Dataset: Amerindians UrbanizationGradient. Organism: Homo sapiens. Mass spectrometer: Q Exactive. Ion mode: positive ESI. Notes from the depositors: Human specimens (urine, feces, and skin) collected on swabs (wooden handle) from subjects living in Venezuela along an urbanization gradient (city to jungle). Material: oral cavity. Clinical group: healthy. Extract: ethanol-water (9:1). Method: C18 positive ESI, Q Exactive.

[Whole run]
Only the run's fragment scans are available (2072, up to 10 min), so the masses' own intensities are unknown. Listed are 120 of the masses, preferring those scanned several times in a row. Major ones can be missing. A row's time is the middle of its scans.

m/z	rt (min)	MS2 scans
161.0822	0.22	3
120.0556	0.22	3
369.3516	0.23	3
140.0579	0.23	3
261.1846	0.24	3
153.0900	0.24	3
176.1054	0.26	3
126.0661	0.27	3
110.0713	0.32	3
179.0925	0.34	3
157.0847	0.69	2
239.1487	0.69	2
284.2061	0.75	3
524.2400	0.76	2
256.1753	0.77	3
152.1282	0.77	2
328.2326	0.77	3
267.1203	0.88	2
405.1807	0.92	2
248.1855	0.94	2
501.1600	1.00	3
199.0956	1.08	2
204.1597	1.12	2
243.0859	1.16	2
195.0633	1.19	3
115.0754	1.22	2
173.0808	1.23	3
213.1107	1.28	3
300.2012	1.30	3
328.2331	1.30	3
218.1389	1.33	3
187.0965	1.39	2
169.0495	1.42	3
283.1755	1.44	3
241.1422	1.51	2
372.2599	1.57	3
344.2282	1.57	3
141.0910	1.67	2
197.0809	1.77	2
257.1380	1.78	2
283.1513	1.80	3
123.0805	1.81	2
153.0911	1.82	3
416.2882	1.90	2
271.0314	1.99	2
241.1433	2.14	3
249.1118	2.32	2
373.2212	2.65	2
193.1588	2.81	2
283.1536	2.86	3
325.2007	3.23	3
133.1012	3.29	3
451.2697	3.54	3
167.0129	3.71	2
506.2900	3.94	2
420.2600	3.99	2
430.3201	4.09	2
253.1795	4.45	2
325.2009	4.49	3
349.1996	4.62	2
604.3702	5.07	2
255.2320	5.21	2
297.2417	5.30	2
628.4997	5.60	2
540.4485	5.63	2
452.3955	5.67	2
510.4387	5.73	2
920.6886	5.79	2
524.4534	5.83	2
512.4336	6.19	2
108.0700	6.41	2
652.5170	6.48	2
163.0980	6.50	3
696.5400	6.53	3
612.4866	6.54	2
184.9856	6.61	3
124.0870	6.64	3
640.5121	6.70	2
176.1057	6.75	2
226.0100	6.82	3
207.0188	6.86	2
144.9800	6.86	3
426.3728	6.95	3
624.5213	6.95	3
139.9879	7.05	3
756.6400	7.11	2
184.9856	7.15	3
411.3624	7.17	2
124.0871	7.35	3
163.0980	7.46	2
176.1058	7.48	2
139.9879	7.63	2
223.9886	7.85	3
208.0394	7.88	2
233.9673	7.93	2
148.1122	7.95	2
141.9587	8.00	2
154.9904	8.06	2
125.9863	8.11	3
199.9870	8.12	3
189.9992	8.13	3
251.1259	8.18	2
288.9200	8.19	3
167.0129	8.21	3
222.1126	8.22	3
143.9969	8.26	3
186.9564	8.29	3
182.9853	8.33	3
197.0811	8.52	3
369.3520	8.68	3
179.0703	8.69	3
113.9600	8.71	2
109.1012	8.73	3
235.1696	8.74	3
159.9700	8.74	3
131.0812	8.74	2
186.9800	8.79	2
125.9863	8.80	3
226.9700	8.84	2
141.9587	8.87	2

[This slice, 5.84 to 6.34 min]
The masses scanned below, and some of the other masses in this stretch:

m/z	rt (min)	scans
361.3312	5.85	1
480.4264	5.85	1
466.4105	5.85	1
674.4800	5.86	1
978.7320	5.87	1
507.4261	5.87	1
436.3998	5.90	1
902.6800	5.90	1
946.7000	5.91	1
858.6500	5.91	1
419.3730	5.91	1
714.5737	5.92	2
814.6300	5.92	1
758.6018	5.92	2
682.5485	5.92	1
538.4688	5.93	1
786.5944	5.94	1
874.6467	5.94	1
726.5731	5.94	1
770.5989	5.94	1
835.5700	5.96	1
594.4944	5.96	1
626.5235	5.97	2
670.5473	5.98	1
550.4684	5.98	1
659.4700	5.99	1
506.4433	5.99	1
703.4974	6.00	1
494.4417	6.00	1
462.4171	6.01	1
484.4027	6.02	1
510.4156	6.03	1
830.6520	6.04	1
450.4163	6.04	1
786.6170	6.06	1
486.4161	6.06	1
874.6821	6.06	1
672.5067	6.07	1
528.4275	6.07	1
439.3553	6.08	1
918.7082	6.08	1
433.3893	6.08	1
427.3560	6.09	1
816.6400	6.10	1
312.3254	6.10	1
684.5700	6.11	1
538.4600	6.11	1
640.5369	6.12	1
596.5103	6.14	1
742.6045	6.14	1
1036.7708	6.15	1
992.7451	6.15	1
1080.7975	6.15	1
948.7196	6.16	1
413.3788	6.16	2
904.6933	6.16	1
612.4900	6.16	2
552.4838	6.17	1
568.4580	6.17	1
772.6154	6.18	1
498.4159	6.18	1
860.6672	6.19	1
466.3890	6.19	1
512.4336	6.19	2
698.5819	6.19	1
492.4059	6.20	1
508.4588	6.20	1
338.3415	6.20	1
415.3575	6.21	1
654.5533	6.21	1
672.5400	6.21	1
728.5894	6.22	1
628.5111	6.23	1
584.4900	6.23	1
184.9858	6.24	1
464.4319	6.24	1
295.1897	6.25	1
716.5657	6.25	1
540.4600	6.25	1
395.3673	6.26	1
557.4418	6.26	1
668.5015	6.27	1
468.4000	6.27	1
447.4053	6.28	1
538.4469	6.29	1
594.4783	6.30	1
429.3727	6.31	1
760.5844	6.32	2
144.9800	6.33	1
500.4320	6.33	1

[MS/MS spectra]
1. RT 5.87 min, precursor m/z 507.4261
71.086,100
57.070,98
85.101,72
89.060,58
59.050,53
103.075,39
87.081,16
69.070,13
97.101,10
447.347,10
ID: Ion C28H59O7+, likely [M+H]+ of C28H58O7; structure open. Class: Organooxygen compounds.
Annotated peaks: 103.075: C5H11O2+ | 97.101: C7H13+ | 87.081: C5H11O+ | 85.101: C6H13+ | 71.086: C5H11+ | 69.070: C5H9+ | 59.050: C3H7O+ | 57.070: C4H9+
Chance of each structure for C28H58O7 [M+H]+: CCCCCCCCCCCCCOCC(C)OCC(C)OCC(C)OCCOCCOCCO: 20% | CCCCCCCCCCCCOCC(C)OCC(C)OCC(C)OCC(C)OCCOCCO: 16% | CCCCCCCCCCCCCCOCC(C)OCC(C)OCCOCCOCCOCCO: 4% | other: 60%

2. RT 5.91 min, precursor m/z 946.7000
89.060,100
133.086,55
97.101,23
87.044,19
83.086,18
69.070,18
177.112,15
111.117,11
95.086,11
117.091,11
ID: Tentatively CCCCCCCCC=CCCCCCCCCOCCOCCOCCOCCOCCOCCOCCOCCOCCOCCOCCOCCOCCOCCOCCO or a related isomer (C48H96O16, [M+NH4]+).
Annotated peaks: 177.112: C8H17O4+ | 133.086: C6H13O3+ | 117.091: C6H13O2+ | 111.117: C8H15+ | 97.101: C7H13+ | 95.086: C7H11+ | 89.060: C4H9O2+ | 87.044: C4H7O2+ | 83.086: C6H11+ | 69.070: C5H9+
Chance of each structure for C48H96O16 [M+NH4]+: CCCCCCCCC=CCCCCCCCCOCCOCCOCCOCCOCCOCCOCCOCCOCCOCCOCCOCCOCCOCCOCCO: 38% | other: 62%

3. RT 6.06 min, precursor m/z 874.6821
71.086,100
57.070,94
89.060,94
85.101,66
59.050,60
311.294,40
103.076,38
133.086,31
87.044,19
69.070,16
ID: Low-mass fragments fit 89.060 C4H9O2+, 87.044 C4H7O2+, 85.101 C6H13+, 71.086 C5H11+, 69.070 C5H9+, 59.050 C3H7O+, 57.070 C4H9+. Commonly read as 89.060 (polyethylene glycol unit), though other structures fit.

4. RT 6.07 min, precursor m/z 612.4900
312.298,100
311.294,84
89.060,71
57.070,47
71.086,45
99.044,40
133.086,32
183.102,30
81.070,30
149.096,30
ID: Low-mass fragments fit 89.060 C4H9O2+, 81.070 C6H9+, 71.086 C5H11+, 57.070 C4H9+. Commonly read as 89.060 (polyethylene glycol unit), though other structures fit.

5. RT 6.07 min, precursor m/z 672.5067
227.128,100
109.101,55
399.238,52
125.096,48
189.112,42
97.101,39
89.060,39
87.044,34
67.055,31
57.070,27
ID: Tentative composition C37H70NO9+.
Annotated peaks: 399.238: C21H35O7+ | 227.128: C12H19O4+ | 189.112: C9H17O4+ | 125.096: C8H13O+ | 109.101: C8H13+ | 97.101: C7H13+ | 87.044: C4H7O2+ | 67.055: C5H7+ | 57.070: C4H9+

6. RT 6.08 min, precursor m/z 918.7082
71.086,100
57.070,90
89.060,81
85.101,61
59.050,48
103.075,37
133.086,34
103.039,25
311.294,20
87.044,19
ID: Low-mass fragments fit 103.039 C4H7O3+, 89.060 C4H9O2+, 87.044 C4H7O2+, 85.101 C6H13+, 71.086 C5H11+, 59.050 C3H7O+, 57.070 C4H9+. Commonly read as 89.060 (polyethylene glycol unit), though other structures fit.

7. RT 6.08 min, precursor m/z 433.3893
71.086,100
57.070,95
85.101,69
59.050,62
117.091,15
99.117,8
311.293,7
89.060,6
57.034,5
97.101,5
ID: Ion C25H53O5+, likely [M+H]+ of C25H52O5; structure open. Class: Organooxygen compounds.
Annotated peaks: 117.091: C6H13O2+ | 99.117: C7H15+ | 97.101: C7H13+ | 85.101: C6H13+ | 71.086: C5H11+ | 59.050: C3H7O+ | 57.070: C4H9+ | 57.034: C3H5O+
Chance of each structure for C25H52O5 [M+H]+: CCCCCCCCCCCCCOCC(C)OCC(C)OCC(C)OCC(C)O (in silico): 16% | other: 84%

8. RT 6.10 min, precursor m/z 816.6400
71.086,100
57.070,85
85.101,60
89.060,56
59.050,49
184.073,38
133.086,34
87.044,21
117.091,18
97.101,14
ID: Low-mass fragments fit 97.101 C7H13+, 89.060 C4H9O2+, 87.044 C4H7O2+, 85.101 C6H13+, 71.086 C5H11+, 59.050 C3H7O+, 57.070 C4H9+. Commonly read as 89.060 (polyethylene glycol unit), though other structures fit.

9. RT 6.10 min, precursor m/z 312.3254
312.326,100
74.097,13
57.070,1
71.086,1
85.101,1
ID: Tentatively N,N-diethylhexadecanamide, CCCCCCCCCCCCCCCC(=O)N(CC)CC or a related isomer (C20H41NO, [M+H]+). Class: Fatty Acyls.
Annotated peaks: 312.326: precursor | 85.101: C6H13+ | 74.097: C4H12N+ | 71.086: C5H11+ | 57.070: C4H9+

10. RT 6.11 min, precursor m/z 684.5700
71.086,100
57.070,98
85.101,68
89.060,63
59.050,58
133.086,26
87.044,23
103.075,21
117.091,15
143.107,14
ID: Low-mass fragments fit 89.060 C4H9O2+, 87.044 C4H7O2+, 85.101 C6H13+, 71.086 C5H11+, 59.050 C3H7O+, 57.070 C4H9+. Commonly read as 89.060 (polyethylene glycol unit), though other structures fit.

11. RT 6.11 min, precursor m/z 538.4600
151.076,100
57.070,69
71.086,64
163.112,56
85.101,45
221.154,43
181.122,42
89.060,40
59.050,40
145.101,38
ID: Low-mass fragments fit 145.101 C11H13+, 89.060 C4H9O2+, 85.101 C6H13+, 71.086 C5H11+, 59.050 C3H7O+, 57.070 C4H9+. Commonly read as 89.060 (polyethylene glycol unit), though other structures fit.

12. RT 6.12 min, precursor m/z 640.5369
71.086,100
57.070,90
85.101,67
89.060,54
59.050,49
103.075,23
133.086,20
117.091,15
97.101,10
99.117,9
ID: Tentatively CCCCCCCCCCCCCCCCCCOCCOCCOCCOCCOCCOCCOCCOCCO or a related isomer (C34H70O9, [M+NH4]+). Class: Organooxygen compounds.
Annotated peaks: 117.091: C6H13O2+ | 103.075: C5H11O2+ | 99.117: C7H15+ | 97.101: C7H13+ | 85.101: C6H13+ | 71.086: C5H11+ | 59.050: C3H7O+ | 57.070: C4H9+

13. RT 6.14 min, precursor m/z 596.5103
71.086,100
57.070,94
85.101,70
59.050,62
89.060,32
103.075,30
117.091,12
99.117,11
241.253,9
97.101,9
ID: Tentatively CCCCCCCCCCCCCOCC(C)OCC(C)OCC(C)OCC(C)OCC(C)OCCOCCO or a related isomer (C32H66O8, [M+NH4]+).
Annotated peaks: 241.253: C16H33O+ | 117.091: C6H13O2+ | 103.075: C5H11O2+ | 99.117: C7H15+ | 97.101: C7H13+ | 85.101: C6H13+ | 71.086: C5H11+ | 59.050: C3H7O+ | 57.070: C4H9+
Chance of each structure for C32H66O8 [M+NH4]+: CCCCCCCCCCCCCOCC(C)OCC(C)OCC(C)OCC(C)OCC(C)OCCOCCO: 25% | CCCCCCCCCCCCCCOCC(C)OCC(C)OCC(C)OCC(C)OCCOCCOCCO: 3% | other: 72%

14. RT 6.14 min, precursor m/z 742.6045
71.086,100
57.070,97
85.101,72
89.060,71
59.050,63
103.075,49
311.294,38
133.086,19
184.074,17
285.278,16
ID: Tentatively CCCCCCCCCCCCCOCC(C)OCC(C)OCC(C)OCC(C)OCC(C)OCC(C)OCCOCCOCCOCCO or a related isomer (C39H80O11, [M+NH4]+). Class: Organooxygen compounds.
Annotated peaks: 311.294: C20H39O2+ | 285.278: C18H37O2+ | 103.075: C5H11O2+ | 85.101: C6H13+ | 71.086: C5H11+ | 59.050: C3H7O+ | 57.070: C4H9+
Chance of each structure for C39H80O11 [M+NH4]+: CCCCCCCCCCCCCOCC(C)OCC(C)OCC(C)OCC(C)OCC(C)OCC(C)OCCOCCOCCOCCO: 23% | CCCCCCCCCCCCCCCOCC(C)OCC(C)OCC(C)OCC(C)OCCOCCOCCOCCOCCOCCO: 7% | CCCCCCCCCCCCCCOCC(C)OCC(C)OCC(C)OCC(C)OCC(C)OCCOCCOCCOCCOCCO: 4% | other: 66%

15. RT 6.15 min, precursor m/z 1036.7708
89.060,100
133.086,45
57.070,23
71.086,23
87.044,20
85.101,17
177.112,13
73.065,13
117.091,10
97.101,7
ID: Ion C52H110NO18+, likely [M+NH4]+ of C52H106O18; structure open.
Annotated peaks: 177.112: C8H17O4+ | 133.086: C6H13O3+ | 117.091: C6H13O2+ | 97.101: C7H13+ | 89.060: C4H9O2+ | 87.044: C4H7O2+ | 85.101: C6H13+ | 73.065: C4H9O+ | 71.086: C5H11+ | 57.070: C4H9+
Chance of each structure for C52H106O18 [M+NH4]+: CCCCCCCCCCCCCCCCCCOCCOCCOCCOCCOCCOCCOCCOCCOCCOCCOCCOCCOCCOCCOCCOCCOCCO: 48% | other: 52%

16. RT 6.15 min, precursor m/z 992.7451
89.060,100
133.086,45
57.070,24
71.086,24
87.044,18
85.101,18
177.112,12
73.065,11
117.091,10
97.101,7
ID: Tentatively CCCCCCCCCCCCCCCCCCOCCOCCOCCOCCOCCOCCOCCOCCOCCOCCOCCOCCOCCOCCOCCOCCO or a related isomer (C50H102O17, [M+NH4]+).
Annotated peaks: 177.112: C8H17O4+ | 133.086: C6H13O3+ | 117.091: C6H13O2+ | 97.101: C7H13+ | 89.060: C4H9O2+ | 87.044: C4H7O2+ | 85.101: C6H13+ | 73.065: C4H9O+ | 71.086: C5H11+ | 57.070: C4H9+
Chance of each structure for C50H102O17 [M+NH4]+: CCCCCCCCCCCCCCCCCCOCCOCCOCCOCCOCCOCCOCCOCCOCCOCCOCCOCCOCCOCCOCCOCCO: 40% | CC(C)CCCCCCCCCCCCCCCOCCOCCOCCOCCOCCOCCOCCOCCOCCOCCOCCOCCOCCOCCOCCOCCO: 7% | other: 53%

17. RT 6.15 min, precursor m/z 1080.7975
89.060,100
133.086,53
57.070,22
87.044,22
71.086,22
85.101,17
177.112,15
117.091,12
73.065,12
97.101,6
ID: Ion C54H114NO19+, likely [M+NH4]+ of C54H110O19; structure open. Class: Organooxygen compounds.
Annotated peaks: 177.112: C8H17O4+ | 133.086: C6H13O3+ | 117.091: C6H13O2+ | 97.101: C7H13+ | 89.060: C4H9O2+ | 87.044: C4H7O2+ | 85.101: C6H13+ | 73.065: C4H9O+ | 71.086: C5H11+ | 57.070: C4H9+
Chance of each structure for C54H110O19 [M+NH4]+: CCCCCCCCCCCCCCCCCCOCCOCCOCCOCCOCCOCCOCCOCCOCCOCCOCCOCCOCCOCCOCCOCCOCCOCCO: 48% | other: 52%

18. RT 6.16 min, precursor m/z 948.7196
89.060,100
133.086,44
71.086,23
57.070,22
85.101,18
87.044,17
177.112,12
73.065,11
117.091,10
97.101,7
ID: Ion C48H102NO16+, likely [M+NH4]+ of C48H98O16; structure open.
Annotated peaks: 177.112: C8H17O4+ | 133.086: C6H13O3+ | 117.091: C6H13O2+ | 97.101: C7H13+ | 89.060: C4H9O2+ | 87.044: C4H7O2+ | 85.101: C6H13+ | 73.065: C4H9O+ | 71.086: C5H11+ | 57.070: C4H9+
Chance of each structure for C48H98O16 [M+NH4]+: CCCCCCCCCCCCCCCCCCOCCOCCOCCOCCOCCOCCOCCOCCOCCOCCOCCOCCOCCOCCOCCO: 48% | other: 52%

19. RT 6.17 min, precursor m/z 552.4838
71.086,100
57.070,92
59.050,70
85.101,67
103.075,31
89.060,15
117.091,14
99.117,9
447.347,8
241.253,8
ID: Ion C30H66NO7+, likely [M+NH4]+ of C30H62O7; structure open. Class: Organooxygen compounds.
Annotated peaks: 241.253: C16H33O+ | 117.091: C6H13O2+ | 103.075: C5H11O2+ | 99.117: C7H15+ | 85.101: C6H13+ | 71.086: C5H11+ | 59.050: C3H7O+ | 57.070: C4H9+
Chance of each structure for C30H62O7 [M+NH4]+: CCCCCCCCCCCCOCC(C)OCC(C)OCC(C)OCC(C)OCC(C)OCC(C)O: 38% | CCCCCCCCCCCCCCCOCC(C)OCC(C)OCC(C)OCCOCCOCCO: 5% | other: 57%

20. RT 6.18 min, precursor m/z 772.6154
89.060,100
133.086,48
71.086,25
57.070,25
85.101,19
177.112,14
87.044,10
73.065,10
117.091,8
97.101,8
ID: Tentatively CCCCCCCCCCCCCCCCCCOCCOCCOCCOCCOCCOCCOCCOCCOCCOCCOCCO or a related isomer (C40H82O12, [M+NH4]+).
Annotated peaks: 177.112: C8H17O4+ | 133.086: C6H13O3+ | 117.091: C6H13O2+ | 97.101: C7H13+ | 89.060: C4H9O2+ | 87.044: C4H7O2+ | 85.101: C6H13+ | 73.065: C4H9O+ | 71.086: C5H11+ | 57.070: C4H9+

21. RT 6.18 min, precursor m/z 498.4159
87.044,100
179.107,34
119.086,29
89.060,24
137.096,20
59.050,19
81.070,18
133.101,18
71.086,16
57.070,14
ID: Tentative composition C29H56NO5+. This ion alone may not settle the call.
Annotated peaks: 179.107: C11H15O2+ | 137.096: C9H13O+ | 133.101: C10H13+ | 119.086: C9H11+ | 87.044: C4H7O2+ | 81.070: C6H9+ | 71.086: C5H11+ | 59.050: C3H7O+ | 57.070: C4H9+

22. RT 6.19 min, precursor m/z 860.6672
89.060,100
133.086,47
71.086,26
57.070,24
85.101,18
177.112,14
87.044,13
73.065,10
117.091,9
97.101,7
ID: Tentatively CCCCCCCCCCCCCCCCCCOCCOCCOCCOCCOCCOCCOCCOCCOCCOCCOCCOCCOCCO or a related isomer (C44H90O14, [M+NH4]+). Class: Organooxygen compounds.
Annotated peaks: 177.112: C8H17O4+ | 133.086: C6H13O3+ | 117.091: C6H13O2+ | 97.101: C7H13+ | 89.060: C4H9O2+ | 87.044: C4H7O2+ | 85.101: C6H13+ | 73.065: C4H9O+ | 71.086: C5H11+ | 57.070: C4H9+

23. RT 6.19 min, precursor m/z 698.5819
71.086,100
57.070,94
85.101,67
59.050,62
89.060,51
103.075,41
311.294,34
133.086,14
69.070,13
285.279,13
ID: Tentative composition C37H80NO10+.
Annotated peaks: 311.294: C20H39O2+ | 285.279: C18H37O2+ | 103.075: C5H11O2+ | 85.101: C6H13+ | 71.086: C5H11+ | 69.070: C5H9+ | 59.050: C3H7O+ | 57.070: C4H9+
Chance of each structure for C37H76O10 [M+NH4]+: CCCCCCCCCCCCCOCC(C)OCC(C)OCC(C)OCC(C)OCC(C)OCC(C)OCCOCCOCCO: 20% | CCCCCCCCCCCCCCCOCC(C)OCC(C)OCC(C)OCC(C)OCCOCCOCCOCCOCCO: 5% | CCCCCCCCCCCCCCOCC(C)OCC(C)OCC(C)OCC(C)OCC(C)OCCOCCOCCOCCO: 4% | other: 71%

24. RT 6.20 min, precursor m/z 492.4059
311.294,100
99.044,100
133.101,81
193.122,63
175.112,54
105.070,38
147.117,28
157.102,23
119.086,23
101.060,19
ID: Ion C30H54NO4+, likely [M+NH4]+ of C30H50O4; structure open.
Annotated peaks: 311.294: C20H39O2+ | 193.122: C12H17O2+ | 175.112: C12H15O+ | 157.102: C12H13+ | 147.117: C11H15+ | 133.101: C10H13+ | 119.086: C9H11+ | 105.070: C8H9+ | 101.060: C5H9O2+ | 99.044: C5H7O2+

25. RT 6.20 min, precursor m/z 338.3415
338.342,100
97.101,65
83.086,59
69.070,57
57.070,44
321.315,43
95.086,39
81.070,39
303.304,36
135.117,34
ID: Ion C22H44NO+, likely [M+H]+ of C22H43NO; structure open. Class: Fatty Acyls.
Annotated peaks: 338.342: precursor | 321.315: C22H41O+ (loss of NH3) | 303.304: C22H39+ (loss of H2O + NH3) | 135.117: C10H15+ | 97.101: C7H13+ | 95.086: C7H11+ | 83.086: C6H11+ | 81.070: C6H9+ | 69.070: C5H9+ | 57.070: C4H9+

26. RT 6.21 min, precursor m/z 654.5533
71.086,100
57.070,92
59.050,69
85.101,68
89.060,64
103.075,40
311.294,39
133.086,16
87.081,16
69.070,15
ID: Tentatively CCCCCCCCCCCCCCOCC(C)OCC(C)OCC(C)OCC(C)OCC(C)OCCOCCOCCO or a related isomer (C35H72O9, [M+NH4]+).
Annotated peaks: 311.294: C20H39O2+ | 103.075: C5H11O2+ | 87.081: C5H11O+ | 85.101: C6H13+ | 71.086: C5H11+ | 69.070: C5H9+ | 59.050: C3H7O+ | 57.070: C4H9+
Chance of each structure for C35H72O9 [M+NH4]+: CCCCCCCCCCCCCCOCC(C)OCC(C)OCC(C)OCC(C)OCC(C)OCCOCCOCCO: 33% | CCCCCCCCCCCCCCCOCC(C)OCC(C)OCC(C)OCC(C)OCCOCCOCCOCCO: 10% | CCCCCCCCCCCCCOCC(C)OCC(C)OCC(C)OCC(C)OCC(C)OCC(C)OCCOCCO: 7% | other: 50%

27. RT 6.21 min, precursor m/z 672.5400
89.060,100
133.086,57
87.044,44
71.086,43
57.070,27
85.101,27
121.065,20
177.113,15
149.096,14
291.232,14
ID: Tentatively CCCCCCCCCCCCCCCCCCc1ccc(OCCOCCOCCOCCOCCOCCOCCO)cc1 or a related isomer (C38H70O8, [M+NH4]+).
Annotated peaks: 291.232: C19H31O2+ | 149.096: C10H13O+ | 121.065: C8H9O+ | 87.044: C4H7O2+ | 85.101: C6H13+ | 71.086: C5H11+ | 57.070: C4H9+
Chance of each structure for C38H70O8 [M+NH4]+: CCCCCCCCCCCCCCCCCCc1ccc(OCCOCCOCCOCCOCCOCCOCCO)cc1: 26% | CCCCCCCCCOCCOCCOCCOCCOCCOCCOCCOc1ccc(CCCCCCCCC)cc1 (in silico): 5% | other: 69%

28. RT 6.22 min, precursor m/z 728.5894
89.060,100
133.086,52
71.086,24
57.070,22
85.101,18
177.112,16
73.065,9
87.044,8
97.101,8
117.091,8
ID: Tentatively CCCCCCCCCCCCCCCCCCOCCOCCOCCOCCOCCOCCOCCOCCOCCOCCO or a related isomer (C38H78O11, [M+NH4]+).
Annotated peaks: 117.091: C6H13O2+ | 97.101: C7H13+ | 87.044: C4H7O2+ | 85.101: C6H13+ | 73.065: C4H9O+ | 71.086: C5H11+ | 57.070: C4H9+

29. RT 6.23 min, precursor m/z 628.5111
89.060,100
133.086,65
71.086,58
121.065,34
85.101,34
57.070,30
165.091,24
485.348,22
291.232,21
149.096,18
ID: Tentative composition C36H70NO7+. A better scan would help confirm this.
Annotated peaks: 485.348: C27H49O7+ | 291.232: C19H31O2+ | 165.091: C10H13O2+ | 149.096: C10H13O+ | 121.065: C8H9O+ | 85.101: C6H13+ | 71.086: C5H11+ | 57.070: C4H9+
Chance of each structure for C36H66O7 [M+NH4]+: CCCCCCCCCCCCCCCCCCc1ccc(OCCOCCOCCOCCOCCOCCO)cc1: 14% | other: 86%

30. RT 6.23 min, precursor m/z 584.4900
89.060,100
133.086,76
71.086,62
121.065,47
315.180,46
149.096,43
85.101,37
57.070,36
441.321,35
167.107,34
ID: Tentative composition C34H66NO6+. This spectrum alone may not be enough to confirm it.
Annotated peaks: 441.321: C25H45O6+ | 315.180: C16H27O6+ | 167.107: C10H15O2+ | 149.096: C10H13O+ | 121.065: C8H9O+ | 85.101: C6H13+ | 71.086: C5H11+ | 57.070: C4H9+

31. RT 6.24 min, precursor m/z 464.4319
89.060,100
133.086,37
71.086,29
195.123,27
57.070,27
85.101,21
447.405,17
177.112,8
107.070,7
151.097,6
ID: Tentatively 2-[2-[2-(2-octadecoxyethoxy)ethoxy]ethoxy]ethanol, CCCCCCCCCCCCCCCCCCOCCOCCOCCOCCO or a related isomer (C26H54O5, [M+NH4]+). Class: Organooxygen compounds.
Annotated peaks: 447.405: C26H55O5+ (loss of NH3) | 195.123: C8H19O5+ | 151.097: C6H15O4+ | 107.070: C4H11O3+ | 85.101: C6H13+ | 71.086: C5H11+ | 57.070: C4H9+

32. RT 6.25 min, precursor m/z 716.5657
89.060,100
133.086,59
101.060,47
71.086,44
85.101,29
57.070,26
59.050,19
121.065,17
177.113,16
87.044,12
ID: Tentatively CCCCCCCCCCCCCCCCCCc1ccc(OCCOCCOCCOCCOCCOCCOCCOCCO)cc1 or a related isomer (C40H74O9, [M+NH4]+). Class: Phenol ethers. A better scan would help confirm this.
Annotated peaks: 121.065: C8H9O+ | 101.060: C5H9O2+ | 87.044: C4H7O2+ | 85.101: C6H13+ | 71.086: C5H11+ | 59.050: C3H7O+ | 57.070: C4H9+
Chance of each structure for C40H74O9 [M+NH4]+: CCCCCCCCCCCCCCCCCCc1ccc(OCCOCCOCCOCCOCCOCCOCCOCCO)cc1: 10% | other: 90%

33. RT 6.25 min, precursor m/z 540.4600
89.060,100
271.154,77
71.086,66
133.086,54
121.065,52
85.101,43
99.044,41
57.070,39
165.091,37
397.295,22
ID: Low-mass fragments fit 89.060 C4H9O2+, 85.101 C6H13+, 71.086 C5H11+, 57.070 C4H9+. Commonly read as 89.060 (polyethylene glycol unit), though other structures fit.

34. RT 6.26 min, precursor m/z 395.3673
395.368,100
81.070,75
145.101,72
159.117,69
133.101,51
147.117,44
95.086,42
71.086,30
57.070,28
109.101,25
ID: Ion C29H47+, likely [M+H-2H2O]+ of C29H50O2; structure open. Class: Steroids and steroid derivatives.
Annotated peaks: 395.368: precursor | 159.117: C12H15+ | 147.117: C11H15+ | 145.101: C11H13+ | 133.101: C10H13+ | 109.101: C8H13+ | 95.086: C7H11+ | 81.070: C6H9+ | 71.086: C5H11+ | 57.070: C4H9+

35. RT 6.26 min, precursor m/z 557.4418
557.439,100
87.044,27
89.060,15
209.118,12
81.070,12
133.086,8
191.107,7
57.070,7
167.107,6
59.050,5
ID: Tentatively CCCCCCCCCCCCCCCCCCOCCOCCOCCOCCOCCOCCO or a related isomer (C30H62O7, [M+Na]+). Class: Organooxygen compounds. This ion alone may not settle the call.
Annotated peaks: 557.439: precursor | 209.118: C12H17O3+ | 191.107: C12H15O2+ | 167.107: C10H15O2+ | 87.044: C4H7O2+ | 81.070: C6H9+ | 59.050: C3H7O+ | 57.070: C4H9+

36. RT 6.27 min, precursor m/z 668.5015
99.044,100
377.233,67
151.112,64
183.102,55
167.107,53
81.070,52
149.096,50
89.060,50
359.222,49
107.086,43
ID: Low-mass fragments fit 107.086 C8H11+, 89.060 C4H9O2+, 81.070 C6H9+. Commonly read as 89.060 (polyethylene glycol unit), though other structures fit.

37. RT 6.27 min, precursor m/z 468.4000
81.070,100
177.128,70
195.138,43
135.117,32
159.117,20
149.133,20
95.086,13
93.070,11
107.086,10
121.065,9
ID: Low-mass fragments fit 159.117 C12H15+, 149.133 C11H17+, 135.117 C10H15+, 107.086 C8H11+, 95.086 C7H11+, 93.070 C7H9+, 81.070 C6H9+.

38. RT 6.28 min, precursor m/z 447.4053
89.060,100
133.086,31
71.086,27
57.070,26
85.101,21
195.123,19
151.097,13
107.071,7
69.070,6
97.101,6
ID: Appears at about the same time as scan 31, and together they fit one molecule, C26H54O5, as [M+NH4]+ there and [M+H]+ here. Tentatively 2-[2-[2-(2-octadecoxyethoxy)ethoxy]ethoxy]ethanol, CCCCCCCCCCCCCCCCCCOCCOCCOCCOCCO or a related isomer (C26H54O5, [M+H]+). Class: Organooxygen compounds.
Annotated peaks: 195.123: C8H19O5+ | 151.097: C6H15O4+ | 107.071: C4H11O3+ | 97.101: C7H13+ | 85.101: C6H13+ | 71.086: C5H11+ | 69.070: C5H9+ | 57.070: C4H9+

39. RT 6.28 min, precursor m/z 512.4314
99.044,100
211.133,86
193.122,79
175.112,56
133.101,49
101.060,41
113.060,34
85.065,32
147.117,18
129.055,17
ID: Ion C30H58NO5+, likely [M+NH4]+ of C30H54O5; structure open.
Annotated peaks: 211.133: C12H19O3+ | 193.122: C12H17O2+ | 175.112: C12H15O+ | 147.117: C11H15+ | 133.101: C10H13+ | 129.055: C6H9O3+ | 113.060: C6H9O2+ | 101.060: C5H9O2+ | 99.044: C5H7O2+ | 85.065: C5H9O+

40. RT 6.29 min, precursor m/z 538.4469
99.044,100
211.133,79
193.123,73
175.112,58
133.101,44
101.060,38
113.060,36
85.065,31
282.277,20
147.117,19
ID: Tentative composition C32H60NO5+.
Annotated peaks: 211.133: C12H19O3+ | 193.123: C12H17O2+ | 175.112: C12H15O+ | 147.117: C11H15+ | 133.101: C10H13+ | 113.060: C6H9O2+ | 101.060: C5H9O2+ | 99.044: C5H7O2+ | 85.065: C5H9O+

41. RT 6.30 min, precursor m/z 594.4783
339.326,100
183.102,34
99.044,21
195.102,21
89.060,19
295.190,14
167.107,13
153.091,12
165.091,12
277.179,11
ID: Low-mass fragments fit 89.060 C4H9O2+. Commonly read as 89.060 (polyethylene glycol unit), though other structures fit.

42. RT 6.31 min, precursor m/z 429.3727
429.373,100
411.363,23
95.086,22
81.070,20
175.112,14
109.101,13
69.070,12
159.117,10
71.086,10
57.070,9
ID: Tentatively CCC(CCC(C)C1CCC2C3C(=O)C=C4CC(O)CCC4(C)C3CCC12C)C(C)C or a related isomer (C29H48O2, [M+H]+). Class: Steroids and steroid derivatives.
Annotated peaks: 429.373: precursor | 411.363: C29H47O+ (loss of H2O) | 175.112: C12H15O+ | 159.117: C12H15+ | 109.101: C8H13+ | 95.086: C7H11+ | 81.070: C6H9+ | 71.086: C5H11+ | 69.070: C5H9+ | 57.070: C4H9+
Chance of each structure for C29H48O2 [M+H]+: CCC(CCC(C)C1CCC2C3C(=O)C=C4CC(O)CCC4(C)C3CCC12C)C(C)C: 40% | Stigmastane-3,6-dione, CCC(CCC(C)C1CCC2C3CC(=O)C4CC(=O)CCC4(C)C3CCC12C)C(C)C: 8% | CCC(CCC(C)C1CCC2C3C(C=O)=C4CC(O)CCC4(C)C3CCC12C)C(C)C: 4% | CCC(CCC(C)C1CCC2C3C(=O)C(=O)C4CCCCC4(C)C3CCC12C)C(C)C: 3% | other: 45%

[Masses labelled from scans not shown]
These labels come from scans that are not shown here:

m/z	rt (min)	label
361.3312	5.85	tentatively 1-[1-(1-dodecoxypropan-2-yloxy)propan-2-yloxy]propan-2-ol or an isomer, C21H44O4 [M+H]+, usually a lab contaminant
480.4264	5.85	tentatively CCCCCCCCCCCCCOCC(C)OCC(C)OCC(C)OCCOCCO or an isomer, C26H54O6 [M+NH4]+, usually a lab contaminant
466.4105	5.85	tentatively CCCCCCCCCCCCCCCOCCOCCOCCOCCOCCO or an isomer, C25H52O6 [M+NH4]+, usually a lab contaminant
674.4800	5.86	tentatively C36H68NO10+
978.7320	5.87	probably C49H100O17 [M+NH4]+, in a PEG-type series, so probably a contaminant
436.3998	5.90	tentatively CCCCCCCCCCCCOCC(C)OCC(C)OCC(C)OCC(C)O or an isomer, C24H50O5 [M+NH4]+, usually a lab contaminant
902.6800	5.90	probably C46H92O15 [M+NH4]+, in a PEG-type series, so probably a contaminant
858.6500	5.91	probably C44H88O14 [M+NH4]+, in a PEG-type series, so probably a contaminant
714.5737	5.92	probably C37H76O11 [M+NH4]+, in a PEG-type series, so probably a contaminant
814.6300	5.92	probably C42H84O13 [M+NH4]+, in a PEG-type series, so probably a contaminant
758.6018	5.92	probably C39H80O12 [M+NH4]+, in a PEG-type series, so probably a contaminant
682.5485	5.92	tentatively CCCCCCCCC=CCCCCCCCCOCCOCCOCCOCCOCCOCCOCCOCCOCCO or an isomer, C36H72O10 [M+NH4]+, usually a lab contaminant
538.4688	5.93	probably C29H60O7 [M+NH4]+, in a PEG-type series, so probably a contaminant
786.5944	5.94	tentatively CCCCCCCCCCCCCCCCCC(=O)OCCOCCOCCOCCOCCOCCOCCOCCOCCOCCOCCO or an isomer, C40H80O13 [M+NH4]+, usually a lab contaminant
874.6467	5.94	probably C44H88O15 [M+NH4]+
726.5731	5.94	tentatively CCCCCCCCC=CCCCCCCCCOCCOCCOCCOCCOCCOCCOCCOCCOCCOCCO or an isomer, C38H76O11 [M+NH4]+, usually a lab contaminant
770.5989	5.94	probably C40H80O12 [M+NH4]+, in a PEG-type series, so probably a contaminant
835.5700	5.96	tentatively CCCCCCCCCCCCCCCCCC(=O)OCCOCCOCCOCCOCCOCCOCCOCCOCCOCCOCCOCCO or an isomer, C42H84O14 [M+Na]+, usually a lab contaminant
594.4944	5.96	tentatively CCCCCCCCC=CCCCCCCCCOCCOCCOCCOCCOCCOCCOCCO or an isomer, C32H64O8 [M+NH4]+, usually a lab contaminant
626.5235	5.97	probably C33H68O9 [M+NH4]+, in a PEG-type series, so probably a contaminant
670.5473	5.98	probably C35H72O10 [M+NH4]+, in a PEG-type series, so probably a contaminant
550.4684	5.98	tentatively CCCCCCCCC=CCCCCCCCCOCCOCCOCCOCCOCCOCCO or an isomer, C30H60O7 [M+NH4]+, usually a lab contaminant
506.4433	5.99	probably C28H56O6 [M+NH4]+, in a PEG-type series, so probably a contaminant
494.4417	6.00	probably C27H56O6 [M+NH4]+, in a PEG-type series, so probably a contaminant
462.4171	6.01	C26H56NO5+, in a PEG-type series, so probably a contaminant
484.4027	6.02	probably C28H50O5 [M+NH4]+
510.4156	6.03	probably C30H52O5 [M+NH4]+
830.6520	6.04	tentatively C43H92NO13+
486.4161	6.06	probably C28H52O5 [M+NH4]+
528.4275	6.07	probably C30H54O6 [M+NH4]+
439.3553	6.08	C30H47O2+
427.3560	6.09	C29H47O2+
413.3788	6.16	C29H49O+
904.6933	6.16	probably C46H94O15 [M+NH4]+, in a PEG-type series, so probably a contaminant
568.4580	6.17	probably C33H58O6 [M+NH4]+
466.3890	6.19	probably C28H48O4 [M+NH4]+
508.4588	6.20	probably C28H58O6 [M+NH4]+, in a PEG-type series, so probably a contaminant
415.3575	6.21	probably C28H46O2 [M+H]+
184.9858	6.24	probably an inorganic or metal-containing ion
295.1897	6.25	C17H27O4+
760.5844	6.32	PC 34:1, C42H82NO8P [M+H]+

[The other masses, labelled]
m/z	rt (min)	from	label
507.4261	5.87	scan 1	probably C28H58O7 [M+H]+
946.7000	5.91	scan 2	tentatively CCCCCCCCC=CCCCCCCCCOCCOCCOCCOCCOCCOCCOCCOCCOCCOCCOCCOCCOCCOCCOCCO or an isomer, C48H96O16 [M+NH4]+, usually a lab contaminant
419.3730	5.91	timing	probably [M+H]+ of the molecule that gives 436.3998 (tentatively CCCCCCCCCCCCOCC(C)OCC(C)OCC(C)OCC(C)O or an isomer), usually a lab contaminant
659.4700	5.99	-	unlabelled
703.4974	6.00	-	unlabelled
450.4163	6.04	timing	probably [M+NH4]+ of the molecule that gives 433.3893 (C25H52O5)
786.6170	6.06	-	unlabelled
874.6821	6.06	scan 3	unlabelled
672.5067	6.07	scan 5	tentatively C37H70NO9+
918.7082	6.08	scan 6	unlabelled
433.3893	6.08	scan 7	probably C25H52O5 [M+H]+
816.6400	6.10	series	probably an ethoxylated polymer, in a series with steps of C2H4O
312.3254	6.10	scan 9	tentatively N,N-diethylhexadecanamide or an isomer, C20H41NO [M+H]+, usually a lab contaminant
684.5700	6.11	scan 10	unlabelled
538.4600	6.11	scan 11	unlabelled
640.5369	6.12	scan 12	tentatively CCCCCCCCCCCCCCCCCCOCCOCCOCCOCCOCCOCCOCCOCCO or an isomer, C34H70O9 [M+NH4]+, usually a lab contaminant
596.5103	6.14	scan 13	tentatively CCCCCCCCCCCCCOCC(C)OCC(C)OCC(C)OCC(C)OCC(C)OCCOCCO or an isomer, C32H66O8 [M+NH4]+, usually a lab contaminant
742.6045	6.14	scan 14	tentatively CCCCCCCCCCCCCOCC(C)OCC(C)OCC(C)OCC(C)OCC(C)OCC(C)OCCOCCOCCOCCO or an isomer, C39H80O11 [M+NH4]+, usually a lab contaminant
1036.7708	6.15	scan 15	probably C52H106O18 [M+NH4]+, in a PEG-type series, so probably a contaminant
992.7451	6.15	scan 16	tentatively CCCCCCCCCCCCCCCCCCOCCOCCOCCOCCOCCOCCOCCOCCOCCOCCOCCOCCOCCOCCOCCOCCO or an isomer, C50H102O17 [M+NH4]+, usually a lab contaminant
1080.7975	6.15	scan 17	probably C54H110O19 [M+NH4]+, in a PEG-type series, so probably a contaminant
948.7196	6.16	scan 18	probably C48H98O16 [M+NH4]+, in a PEG-type series, so probably a contaminant
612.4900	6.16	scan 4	unlabelled
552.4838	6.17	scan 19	probably C30H62O7 [M+NH4]+, in a PEG-type series, so probably a contaminant
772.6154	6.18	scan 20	tentatively CCCCCCCCCCCCCCCCCCOCCOCCOCCOCCOCCOCCOCCOCCOCCOCCOCCO or an isomer, C40H82O12 [M+NH4]+, usually a lab contaminant
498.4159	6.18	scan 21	tentatively C29H56NO5+
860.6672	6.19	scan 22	tentatively CCCCCCCCCCCCCCCCCCOCCOCCOCCOCCOCCOCCOCCOCCOCCOCCOCCOCCOCCO or an isomer, C44H90O14 [M+NH4]+, usually a lab contaminant
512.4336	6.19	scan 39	probably C30H54O5 [M+NH4]+
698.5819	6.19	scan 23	tentatively C37H80NO10+
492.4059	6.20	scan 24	probably C30H50O4 [M+NH4]+
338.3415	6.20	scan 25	probably C22H43NO [M+H]+
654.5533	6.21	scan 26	tentatively CCCCCCCCCCCCCCOCC(C)OCC(C)OCC(C)OCC(C)OCC(C)OCCOCCOCCO or an isomer, C35H72O9 [M+NH4]+, usually a lab contaminant
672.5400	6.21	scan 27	tentatively CCCCCCCCCCCCCCCCCCc1ccc(OCCOCCOCCOCCOCCOCCOCCO)cc1 or an isomer, C38H70O8 [M+NH4]+, usually a lab contaminant
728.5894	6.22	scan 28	tentatively CCCCCCCCCCCCCCCCCCOCCOCCOCCOCCOCCOCCOCCOCCOCCOCCO or an isomer, C38H78O11 [M+NH4]+, usually a lab contaminant
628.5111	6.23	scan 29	tentatively C36H70NO7+
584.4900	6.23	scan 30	tentatively C34H66NO6+
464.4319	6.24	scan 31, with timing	probably [M+NH4]+ of the molecule that gives 447.4053 (C26H54O5), usually a lab contaminant
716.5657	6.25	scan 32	tentatively CCCCCCCCCCCCCCCCCCc1ccc(OCCOCCOCCOCCOCCOCCOCCOCCO)cc1 or an isomer, C40H74O9 [M+NH4]+, usually a lab contaminant
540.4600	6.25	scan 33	unlabelled
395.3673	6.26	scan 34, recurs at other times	probably C29H50O2 [M+H-2H2O]+ (perhaps background, or a peak's tail)
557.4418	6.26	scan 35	tentatively CCCCCCCCCCCCCCCCCCOCCOCCOCCOCCOCCOCCO or an isomer, C30H62O7 [M+Na]+, usually a lab contaminant
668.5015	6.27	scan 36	unlabelled
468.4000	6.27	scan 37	unlabelled
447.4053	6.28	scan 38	tentatively 2-[2-[2-(2-octadecoxyethoxy)ethoxy]ethoxy]ethanol or an isomer, C26H54O5 [M+H]+, usually a lab contaminant
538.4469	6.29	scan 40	tentatively C32H60NO5+
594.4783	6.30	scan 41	unlabelled
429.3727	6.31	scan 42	tentatively CCC(CCC(C)C1CCC2C3C(=O)C=C4CC(O)CCC4(C)C3CCC12C)C(C)C or an isomer, C29H48O2 [M+H]+
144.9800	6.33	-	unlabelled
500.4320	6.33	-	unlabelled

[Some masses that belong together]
- At 5.90 min, 2 masses probably come from one molecule, tentatively CCCCCCCCCCCCOCC(C)OCC(C)OCC(C)OCC(C)O or an isomer (C24H50O5), usually a lab contaminant: 436.3998 [M+NH4]+ and 419.3730 [M+H]+.
- At 6.08 min, 2 masses probably come from one molecule, C25H52O5: 433.3893 [M+H]+ and 450.4163 [M+NH4]+.
- At 6.28 min, 2 masses probably come from one molecule, tentatively 2-[2-[2-(2-octadecoxyethoxy)ethoxy]ethoxy]ethanol or an isomer (C26H54O5), usually a lab contaminant: 447.4053 [M+H]+ and 464.4319 [M+NH4]+.